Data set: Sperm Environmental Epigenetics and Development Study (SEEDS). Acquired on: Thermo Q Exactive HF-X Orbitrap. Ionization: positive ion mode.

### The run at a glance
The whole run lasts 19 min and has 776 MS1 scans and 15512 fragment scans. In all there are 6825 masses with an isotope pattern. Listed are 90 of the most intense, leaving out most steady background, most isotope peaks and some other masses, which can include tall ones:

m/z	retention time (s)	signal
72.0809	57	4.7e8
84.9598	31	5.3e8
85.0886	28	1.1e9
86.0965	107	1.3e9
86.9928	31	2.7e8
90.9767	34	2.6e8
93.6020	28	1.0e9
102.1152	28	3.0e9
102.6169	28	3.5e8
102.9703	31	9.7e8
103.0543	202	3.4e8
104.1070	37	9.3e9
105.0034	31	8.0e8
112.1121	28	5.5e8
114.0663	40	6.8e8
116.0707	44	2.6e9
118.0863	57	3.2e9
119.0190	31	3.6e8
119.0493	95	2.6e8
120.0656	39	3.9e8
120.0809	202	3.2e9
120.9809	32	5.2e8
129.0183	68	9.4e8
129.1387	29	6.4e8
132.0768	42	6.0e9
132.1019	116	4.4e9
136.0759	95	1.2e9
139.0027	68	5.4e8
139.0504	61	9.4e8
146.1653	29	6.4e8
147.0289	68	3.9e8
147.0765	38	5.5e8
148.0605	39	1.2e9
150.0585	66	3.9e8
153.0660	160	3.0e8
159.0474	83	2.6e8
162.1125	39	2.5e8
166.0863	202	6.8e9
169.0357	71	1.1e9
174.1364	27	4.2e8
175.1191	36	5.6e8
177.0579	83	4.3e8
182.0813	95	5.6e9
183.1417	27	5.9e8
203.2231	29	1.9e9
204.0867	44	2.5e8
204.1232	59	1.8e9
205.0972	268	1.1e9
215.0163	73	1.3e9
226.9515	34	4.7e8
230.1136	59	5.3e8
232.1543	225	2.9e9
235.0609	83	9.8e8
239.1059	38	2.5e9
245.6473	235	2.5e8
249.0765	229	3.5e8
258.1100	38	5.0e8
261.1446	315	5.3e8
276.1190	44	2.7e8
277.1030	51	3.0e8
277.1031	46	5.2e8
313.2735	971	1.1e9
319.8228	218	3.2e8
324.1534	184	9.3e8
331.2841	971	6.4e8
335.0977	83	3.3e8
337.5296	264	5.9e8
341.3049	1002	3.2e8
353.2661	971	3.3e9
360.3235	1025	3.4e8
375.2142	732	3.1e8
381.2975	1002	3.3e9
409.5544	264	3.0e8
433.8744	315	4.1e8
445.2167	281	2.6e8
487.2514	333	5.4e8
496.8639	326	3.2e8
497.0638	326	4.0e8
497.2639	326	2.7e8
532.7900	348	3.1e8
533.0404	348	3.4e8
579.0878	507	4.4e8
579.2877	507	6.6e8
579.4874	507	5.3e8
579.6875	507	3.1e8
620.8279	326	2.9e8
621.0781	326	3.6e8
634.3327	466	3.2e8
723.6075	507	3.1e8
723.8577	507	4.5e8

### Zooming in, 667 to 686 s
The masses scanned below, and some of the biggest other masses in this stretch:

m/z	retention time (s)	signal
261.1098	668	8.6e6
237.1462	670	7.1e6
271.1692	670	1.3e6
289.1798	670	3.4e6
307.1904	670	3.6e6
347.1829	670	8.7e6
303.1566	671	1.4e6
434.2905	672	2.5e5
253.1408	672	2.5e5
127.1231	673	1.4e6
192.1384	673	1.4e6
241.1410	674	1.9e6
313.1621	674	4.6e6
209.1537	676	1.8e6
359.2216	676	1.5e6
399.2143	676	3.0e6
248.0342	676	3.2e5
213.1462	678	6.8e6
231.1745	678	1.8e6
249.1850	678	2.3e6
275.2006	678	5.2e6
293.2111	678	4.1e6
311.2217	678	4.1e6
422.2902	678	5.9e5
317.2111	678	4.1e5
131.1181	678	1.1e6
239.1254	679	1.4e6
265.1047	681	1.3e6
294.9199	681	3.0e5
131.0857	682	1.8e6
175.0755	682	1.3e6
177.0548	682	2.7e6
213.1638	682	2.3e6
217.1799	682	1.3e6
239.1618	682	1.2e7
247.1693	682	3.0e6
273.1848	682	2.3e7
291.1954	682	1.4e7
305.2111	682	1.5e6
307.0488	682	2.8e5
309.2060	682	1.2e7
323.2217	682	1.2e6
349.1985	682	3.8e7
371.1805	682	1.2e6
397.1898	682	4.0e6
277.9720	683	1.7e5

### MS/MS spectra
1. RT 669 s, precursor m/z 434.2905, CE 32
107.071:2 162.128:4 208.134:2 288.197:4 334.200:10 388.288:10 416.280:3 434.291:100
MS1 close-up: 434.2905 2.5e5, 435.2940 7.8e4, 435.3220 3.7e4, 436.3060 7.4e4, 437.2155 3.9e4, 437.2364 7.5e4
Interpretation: Composition C25H40NO5+; not identified further.

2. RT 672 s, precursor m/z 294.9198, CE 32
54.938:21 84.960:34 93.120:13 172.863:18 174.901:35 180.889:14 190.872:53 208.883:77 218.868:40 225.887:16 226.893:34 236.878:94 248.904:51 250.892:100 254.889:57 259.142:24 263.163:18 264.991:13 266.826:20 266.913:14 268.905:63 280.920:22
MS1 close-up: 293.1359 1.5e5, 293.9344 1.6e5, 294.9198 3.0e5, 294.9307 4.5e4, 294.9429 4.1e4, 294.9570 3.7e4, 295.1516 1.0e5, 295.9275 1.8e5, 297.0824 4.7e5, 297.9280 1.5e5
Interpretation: Reads as inorganic or metal-containing ion. Estimated probability 0.80.

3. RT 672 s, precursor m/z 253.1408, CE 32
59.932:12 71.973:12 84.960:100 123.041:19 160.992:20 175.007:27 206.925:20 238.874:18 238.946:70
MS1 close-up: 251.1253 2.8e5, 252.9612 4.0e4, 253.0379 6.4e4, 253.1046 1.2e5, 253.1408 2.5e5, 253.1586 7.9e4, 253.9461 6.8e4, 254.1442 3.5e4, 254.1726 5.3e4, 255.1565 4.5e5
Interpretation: Reads as inorganic or metal-containing ion. Estimated probability 0.80. The spectrum may be mixed.

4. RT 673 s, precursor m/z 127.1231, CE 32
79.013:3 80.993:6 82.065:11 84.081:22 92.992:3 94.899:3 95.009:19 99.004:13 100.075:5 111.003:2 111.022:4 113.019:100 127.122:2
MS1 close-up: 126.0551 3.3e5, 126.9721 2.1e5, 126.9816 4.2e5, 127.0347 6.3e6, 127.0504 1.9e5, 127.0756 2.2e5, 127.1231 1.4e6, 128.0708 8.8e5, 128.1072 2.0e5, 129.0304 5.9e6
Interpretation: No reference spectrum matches. No confident formula. Low-mass fragments fit 84.081 C5H10N+, 82.065 C5H8N+. The spectrum may be mixed.

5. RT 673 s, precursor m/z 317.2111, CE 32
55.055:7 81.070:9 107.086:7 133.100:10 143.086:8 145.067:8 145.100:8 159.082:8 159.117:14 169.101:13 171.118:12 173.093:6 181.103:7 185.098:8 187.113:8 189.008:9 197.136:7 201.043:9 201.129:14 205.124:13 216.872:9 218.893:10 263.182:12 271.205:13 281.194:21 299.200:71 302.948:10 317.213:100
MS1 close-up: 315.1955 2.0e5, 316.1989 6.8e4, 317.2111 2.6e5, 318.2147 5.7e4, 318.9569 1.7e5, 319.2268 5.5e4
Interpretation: Composition C20H29O3+; not identified further.

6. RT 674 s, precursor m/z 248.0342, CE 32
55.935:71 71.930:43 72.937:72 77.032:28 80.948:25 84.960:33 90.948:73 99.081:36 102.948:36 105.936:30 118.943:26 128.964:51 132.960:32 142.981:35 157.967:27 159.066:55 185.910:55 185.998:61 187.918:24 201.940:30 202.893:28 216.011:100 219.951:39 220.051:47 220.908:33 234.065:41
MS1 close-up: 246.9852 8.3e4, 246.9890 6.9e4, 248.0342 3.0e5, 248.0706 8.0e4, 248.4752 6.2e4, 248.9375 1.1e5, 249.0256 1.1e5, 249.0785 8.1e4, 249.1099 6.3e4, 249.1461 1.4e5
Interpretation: Reads as inorganic or metal-containing ion. Estimated probability 0.80.

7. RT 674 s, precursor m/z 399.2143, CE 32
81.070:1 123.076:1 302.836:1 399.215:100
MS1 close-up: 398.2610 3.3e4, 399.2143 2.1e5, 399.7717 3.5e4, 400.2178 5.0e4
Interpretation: Tentative composition C22H32NaO5+.

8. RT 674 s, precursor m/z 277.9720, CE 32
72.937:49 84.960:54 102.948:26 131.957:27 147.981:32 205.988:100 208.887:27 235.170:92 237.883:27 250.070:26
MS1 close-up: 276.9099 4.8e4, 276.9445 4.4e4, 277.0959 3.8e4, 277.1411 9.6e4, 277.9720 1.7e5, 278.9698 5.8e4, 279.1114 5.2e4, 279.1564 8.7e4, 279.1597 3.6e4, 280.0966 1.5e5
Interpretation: Reads as inorganic or metal-containing ion. This scan alone may not settle the call. Estimated probability 0.78.

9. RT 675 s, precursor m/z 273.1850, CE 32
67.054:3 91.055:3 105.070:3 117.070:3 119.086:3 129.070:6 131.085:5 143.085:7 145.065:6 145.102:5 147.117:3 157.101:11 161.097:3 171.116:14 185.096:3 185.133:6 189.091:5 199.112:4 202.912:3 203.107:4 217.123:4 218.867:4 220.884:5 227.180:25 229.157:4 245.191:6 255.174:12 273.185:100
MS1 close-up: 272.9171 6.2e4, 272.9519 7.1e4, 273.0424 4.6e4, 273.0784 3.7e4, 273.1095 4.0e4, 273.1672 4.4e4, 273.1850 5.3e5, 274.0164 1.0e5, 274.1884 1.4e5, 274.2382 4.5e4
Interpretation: Composition C18H25O2+; not identified further. Estimated probability 1.00.
Peak formulas, by exact mass:
  273.185 precursor
  255.174 C18H23O+ (H2O lost)
  227.180 C17H23+ (CH2O2 lost)
  217.123 C14H17O2+ (C4H8 lost)
  203.107 C13H15O2+ (C5H10 lost)
  199.112 C14H15O+ (C4H10O lost)
  189.091 C12H13O2+ (C6H12 lost)
  185.133 C14H17+ (C4H8O2 lost)
  185.096 C13H13O+ (C5H12O lost)
  171.116 C13H15+ (C5H10O2 lost)
  161.097 C11H13O+ (C7H12O lost)
  157.101 C12H13+ (C6H12O2 lost)
  147.117 C11H15+ (C7H10O2 lost)
  145.102 C11H13+ (C7H12O2 lost)
  145.065 C10H9O+ (C8H16O lost)
  143.085 C11H11+ (C7H14O2 lost)
  131.085 C10H11+ (C8H14O2 lost)
  129.070 C10H9+ (C8H16O2 lost)
  119.086 C9H11+ (C9H14O2 lost)
  117.070 C9H9+ (C9H16O2 lost)
  105.070 C8H9+ (C10H16O2 lost)
  91.055 C7H7+ (C11H18O2 lost)
  67.054 C5H7+

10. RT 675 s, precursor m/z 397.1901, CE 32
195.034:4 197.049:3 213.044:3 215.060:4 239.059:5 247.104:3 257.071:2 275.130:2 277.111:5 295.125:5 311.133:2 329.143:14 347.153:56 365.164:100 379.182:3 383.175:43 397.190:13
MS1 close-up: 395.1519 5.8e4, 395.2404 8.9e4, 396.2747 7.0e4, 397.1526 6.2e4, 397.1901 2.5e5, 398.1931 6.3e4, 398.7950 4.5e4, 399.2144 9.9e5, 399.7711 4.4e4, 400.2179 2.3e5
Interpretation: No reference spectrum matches. No confident formula. Losses from the precursor: CH4O to 365.164.

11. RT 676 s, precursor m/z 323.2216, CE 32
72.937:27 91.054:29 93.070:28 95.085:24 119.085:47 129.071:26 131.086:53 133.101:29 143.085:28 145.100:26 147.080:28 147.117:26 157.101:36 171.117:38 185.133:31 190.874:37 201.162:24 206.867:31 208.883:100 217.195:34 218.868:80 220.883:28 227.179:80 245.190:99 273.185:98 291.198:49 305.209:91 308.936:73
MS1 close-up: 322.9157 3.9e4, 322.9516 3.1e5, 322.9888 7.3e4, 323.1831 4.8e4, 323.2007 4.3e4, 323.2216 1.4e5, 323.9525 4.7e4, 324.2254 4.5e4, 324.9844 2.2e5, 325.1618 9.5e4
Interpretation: Composition C19H31O4+; not identified further. Estimated probability 1.00. The spectrum may be mixed.
Peak formulas, by exact mass:
  273.185 C18H25O2+
  245.190 C17H25O+ (C2H6O3 lost)
  227.179 C17H23+
  217.195 C16H25+ (C3H6O4 lost)
  171.117 C13H15+
  157.101 C12H13+
  147.117 C11H15+ (C8H16O4 lost)
  147.080 C10H11O+ (C9H20O3 lost)
  145.100 C11H13+ (C8H18O4 lost)
  143.085 C11H11+
  133.101 C10H13+ (C9H18O4 lost)
  131.086 C10H11+ (C9H20O4 lost)
  129.071 C10H9+
  119.085 C9H11+
  95.085 C7H11+
  93.070 C7H9+
  91.054 C7H7+

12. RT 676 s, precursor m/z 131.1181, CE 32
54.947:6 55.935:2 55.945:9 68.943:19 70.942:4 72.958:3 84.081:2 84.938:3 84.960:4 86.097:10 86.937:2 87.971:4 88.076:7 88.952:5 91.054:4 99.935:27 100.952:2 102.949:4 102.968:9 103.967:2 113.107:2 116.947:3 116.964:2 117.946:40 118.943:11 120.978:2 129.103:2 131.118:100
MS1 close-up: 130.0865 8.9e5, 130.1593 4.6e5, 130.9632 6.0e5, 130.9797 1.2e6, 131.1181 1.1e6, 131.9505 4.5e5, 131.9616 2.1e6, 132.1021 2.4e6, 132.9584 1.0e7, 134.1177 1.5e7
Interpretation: Reads as inorganic or metal-containing ion. Estimated probability 0.80. The spectrum may be mixed.

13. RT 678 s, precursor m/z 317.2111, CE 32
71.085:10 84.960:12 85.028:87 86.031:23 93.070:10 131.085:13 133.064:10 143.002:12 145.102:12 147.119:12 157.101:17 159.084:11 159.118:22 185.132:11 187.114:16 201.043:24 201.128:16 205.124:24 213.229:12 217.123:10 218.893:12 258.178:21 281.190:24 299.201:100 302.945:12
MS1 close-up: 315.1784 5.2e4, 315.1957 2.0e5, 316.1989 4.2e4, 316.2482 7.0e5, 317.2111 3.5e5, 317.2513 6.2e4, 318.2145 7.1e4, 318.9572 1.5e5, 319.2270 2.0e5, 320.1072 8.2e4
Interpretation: Composition C20H29O3+; not identified further. Estimated probability 0.96.
Peak formulas, by exact mass:
  299.201 C20H27O2+ (H2O lost)
  281.190 C20H25O+ (2 H2O lost)
  217.123 C14H17O2+ (C6H12O lost)
  201.128 C14H17O+ (C6H12O2 lost)
  159.118 C12H15+ (C8H14O3 lost)
  157.101 C12H13+ (C8H16O3 lost)
  145.102 C11H13+ (C9H16O3 lost)
  133.064 C9H9O+ (C11H20O2 lost)
  131.085 C10H11+ (C10H18O3 lost)
  93.070 C7H9+
  85.028 C4H5O2+
  71.085 C5H11+

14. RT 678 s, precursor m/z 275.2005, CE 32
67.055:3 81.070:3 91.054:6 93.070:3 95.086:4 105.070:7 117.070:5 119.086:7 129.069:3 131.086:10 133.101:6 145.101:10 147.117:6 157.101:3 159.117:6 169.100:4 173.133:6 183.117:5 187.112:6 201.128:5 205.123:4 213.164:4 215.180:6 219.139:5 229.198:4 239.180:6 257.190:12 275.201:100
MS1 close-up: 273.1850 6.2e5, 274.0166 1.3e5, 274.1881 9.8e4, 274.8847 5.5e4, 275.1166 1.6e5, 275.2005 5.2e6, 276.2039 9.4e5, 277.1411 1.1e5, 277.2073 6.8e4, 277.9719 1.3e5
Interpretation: Composition C18H27O2+; not identified further. Estimated probability 1.00.
Peak formulas, by exact mass:
  275.201 precursor
  257.190 C18H25O+ (H2O lost)
  239.180 C18H23+ (2 H2O lost)
  219.139 C14H19O2+ (C4H8 lost)
  215.180 C16H23+ (C2H4O2 lost)
  213.164 C16H21+ (C2H6O2 lost)
  205.123 C13H17O2+ (C5H10 lost)
  201.128 C14H17O+ (C4H10O lost)
  187.112 C13H15O+ (C5H12O lost)
  173.133 C13H17+ (C5H10O2 lost)
  159.117 C12H15+ (C6H12O2 lost)
  157.101 C12H13+ (C6H14O2 lost)
  147.117 C11H15+ (C7H12O2 lost)
  145.101 C11H13+ (C7H14O2 lost)
  133.101 C10H13+ (C8H14O2 lost)
  131.086 C10H11+ (C8H16O2 lost)
  129.069 C10H9+ (C8H18O2 lost)
  119.086 C9H11+ (C9H16O2 lost)
  117.070 C9H9+ (C9H18O2 lost)
  105.070 C8H9+ (C10H18O2 lost)
  95.086 C7H11+ (C11H16O2 lost)
  93.070 C7H9+ (C11H18O2 lost)
  91.054 C7H7+ (C11H20O2 lost)
  81.070 C6H9+ (C12H18O2 lost)
  67.055 C5H7+

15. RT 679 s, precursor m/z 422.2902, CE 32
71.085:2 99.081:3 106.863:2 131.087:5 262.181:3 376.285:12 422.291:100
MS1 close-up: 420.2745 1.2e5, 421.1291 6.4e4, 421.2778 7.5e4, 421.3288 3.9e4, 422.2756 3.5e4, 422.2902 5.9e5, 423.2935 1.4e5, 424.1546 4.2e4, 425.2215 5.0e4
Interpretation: Composition C24H40NO5+; not identified further. Estimated probability 0.98.
Peak formulas, by exact mass:
  422.291 precursor
  376.285 C23H38NO3+ (CH2O2 lost)
  262.181 C16H24NO2+ (C8H16O3 lost)
  131.087 C10H11+
  99.081 C6H11O+
  71.085 C5H11+

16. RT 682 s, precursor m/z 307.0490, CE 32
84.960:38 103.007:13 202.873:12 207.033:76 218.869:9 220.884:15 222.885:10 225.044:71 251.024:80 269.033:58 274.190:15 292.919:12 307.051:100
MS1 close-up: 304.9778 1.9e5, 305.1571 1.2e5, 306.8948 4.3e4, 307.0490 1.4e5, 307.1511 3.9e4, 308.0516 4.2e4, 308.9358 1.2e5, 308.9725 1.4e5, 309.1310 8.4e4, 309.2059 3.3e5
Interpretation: Reads as metal adduct ion. Estimated probability 0.87.

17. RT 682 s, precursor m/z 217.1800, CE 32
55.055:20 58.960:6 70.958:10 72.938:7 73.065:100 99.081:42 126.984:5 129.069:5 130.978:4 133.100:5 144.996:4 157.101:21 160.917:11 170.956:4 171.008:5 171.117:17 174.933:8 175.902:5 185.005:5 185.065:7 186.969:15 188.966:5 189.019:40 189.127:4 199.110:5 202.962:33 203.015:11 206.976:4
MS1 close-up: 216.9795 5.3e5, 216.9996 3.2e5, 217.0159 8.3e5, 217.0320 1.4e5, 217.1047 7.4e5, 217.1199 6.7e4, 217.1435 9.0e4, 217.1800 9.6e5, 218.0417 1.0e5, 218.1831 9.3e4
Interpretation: C12H25O3+; most likely C12H24O3 as [M+H]+. No structure assigned. Estimated probability 0.90. The spectrum may be mixed.
Peak formulas, by exact mass:
  133.100 C10H13+
  99.081 C6H11O+ (C6H14O2 lost)
  73.065 C4H9O+ (C8H16O2 lost)
  55.055 C4H7+ (C8H18O3 lost)

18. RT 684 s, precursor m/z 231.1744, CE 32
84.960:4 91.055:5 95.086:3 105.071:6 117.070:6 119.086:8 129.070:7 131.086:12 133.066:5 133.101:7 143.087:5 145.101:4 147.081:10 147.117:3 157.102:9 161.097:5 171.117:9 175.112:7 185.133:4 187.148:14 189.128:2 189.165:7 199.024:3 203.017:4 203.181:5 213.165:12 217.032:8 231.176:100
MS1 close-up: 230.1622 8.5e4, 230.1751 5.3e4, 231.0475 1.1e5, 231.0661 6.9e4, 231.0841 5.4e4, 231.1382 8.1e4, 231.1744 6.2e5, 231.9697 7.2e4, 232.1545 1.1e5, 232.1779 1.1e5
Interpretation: Composition C16H23O+; not identified further. Estimated probability 1.00.
Peak formulas, by exact mass:
  231.176 precursor
  213.165 C16H21+ (H2O lost)
  189.165 C14H21+ (C2H2O lost)
  189.128 C13H17O+ (C3H6 lost)
  187.148 C14H19+ (C2H4O lost)
  185.133 C14H17+ (C2H6O lost)
  175.112 C12H15O+ (C4H8 lost)
  171.117 C13H15+ (C3H8O lost)
  161.097 C11H13O+ (C5H10 lost)
  157.102 C12H13+ (C4H10O lost)
  147.117 C11H15+ (C5H8O lost)
  147.081 C10H11O+ (C6H12 lost)
  145.101 C11H13+ (C5H10O lost)
  133.101 C10H13+ (C6H10O lost)
  133.066 C9H9O+ (C7H14 lost)
  131.086 C10H11+ (C6H12O lost)
  129.070 C10H9+ (C6H14O lost)
  119.086 C9H11+ (C7H12O lost)
  117.070 C9H9+ (C7H14O lost)
  105.071 C8H9+ (C8H14O lost)
  95.086 C7H11+ (C9H12O lost)
  91.055 C7H7+ (C9H16O lost)

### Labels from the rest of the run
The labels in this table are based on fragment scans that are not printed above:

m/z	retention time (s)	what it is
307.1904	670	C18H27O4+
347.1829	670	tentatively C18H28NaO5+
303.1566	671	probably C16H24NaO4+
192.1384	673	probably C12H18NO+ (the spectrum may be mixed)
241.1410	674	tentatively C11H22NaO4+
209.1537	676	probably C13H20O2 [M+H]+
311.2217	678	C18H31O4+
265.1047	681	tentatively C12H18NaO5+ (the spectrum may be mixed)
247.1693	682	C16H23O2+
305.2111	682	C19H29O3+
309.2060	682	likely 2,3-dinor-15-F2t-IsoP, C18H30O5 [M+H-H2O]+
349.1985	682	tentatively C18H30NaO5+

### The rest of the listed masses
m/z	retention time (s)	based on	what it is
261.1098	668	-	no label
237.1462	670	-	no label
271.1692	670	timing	probably [M+H-2H2O]+ of the molecule that gives 307.1904 (C18H26O4)
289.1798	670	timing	probably [M+H-H2O]+ of the molecule that gives 307.1904 (C18H26O4)
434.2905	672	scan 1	probably C25H40NO5+
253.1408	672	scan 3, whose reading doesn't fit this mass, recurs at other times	no label (perhaps background, or a peak's tail)
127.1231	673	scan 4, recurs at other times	no label (perhaps background, or a peak's tail)
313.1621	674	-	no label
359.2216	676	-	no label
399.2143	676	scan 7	tentatively C22H32NaO5+
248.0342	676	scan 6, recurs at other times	probably an inorganic or metal-containing ion (perhaps background, or a peak's tail)
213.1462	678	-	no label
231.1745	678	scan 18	C16H23O+
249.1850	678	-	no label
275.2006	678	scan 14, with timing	probably [M+H-2H2O]+ of the molecule that gives 311.2217 (C18H30O4)
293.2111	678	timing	probably [M+H-H2O]+ of the molecule that gives 311.2217 (C18H30O4)
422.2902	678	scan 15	C24H40NO5+
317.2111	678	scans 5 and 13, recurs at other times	probably C20H29O3+ (perhaps background, or a peak's tail)
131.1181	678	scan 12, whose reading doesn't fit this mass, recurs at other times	no label (perhaps background, or a peak's tail)
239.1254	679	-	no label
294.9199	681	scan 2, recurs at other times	probably an inorganic or metal-containing ion (perhaps background, or a peak's tail)
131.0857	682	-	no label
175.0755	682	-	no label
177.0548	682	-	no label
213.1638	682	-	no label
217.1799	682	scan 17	probably C12H24O3 [M+H]+ (the spectrum may be mixed)
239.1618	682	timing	probably [M+Na]+ of the molecule that gives 217.1799 (C12H24O3)
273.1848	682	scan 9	C18H25O2+
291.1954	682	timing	probably [M+H-2H2O]+ of the molecule that gives 309.2060 (likely 2,3-dinor-15-F2t-IsoP)
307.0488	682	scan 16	probably a metal adduct ion
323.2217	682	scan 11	C19H31O4+ (the spectrum may be mixed)
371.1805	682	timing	probably [M+2Na-H]+ of the molecule that gives 309.2060 (likely 2,3-dinor-15-F2t-IsoP)
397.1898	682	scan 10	no label
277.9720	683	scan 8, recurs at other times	probably an inorganic or metal-containing ion (perhaps background, or a peak's tail)

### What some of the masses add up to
- At 670 s, 3 masses probably come from one molecule, C18H26O4: 307.1904 [M+H]+, 289.1798 [M+H-H2O]+ and 271.1692 [M+H-2H2O]+.
- At 678 s, 3 masses probably come from one molecule, C18H30O4: 311.2217 [M+H]+, 293.2111 [M+H-H2O]+ and 275.2006 [M+H-2H2O]+.
- At 682 s, 3 masses probably come from one molecule, likely 2,3-dinor-15-F2t-IsoP (C18H30O5): 309.2060 [M+H-H2O]+, 291.1954 [M+H-2H2O]+ and 371.1805 [M+2Na-H]+.
- At 682 s, 2 masses probably come from one molecule, C12H24O3: 217.1799 [M+H]+ and 239.1618 [M+Na]+.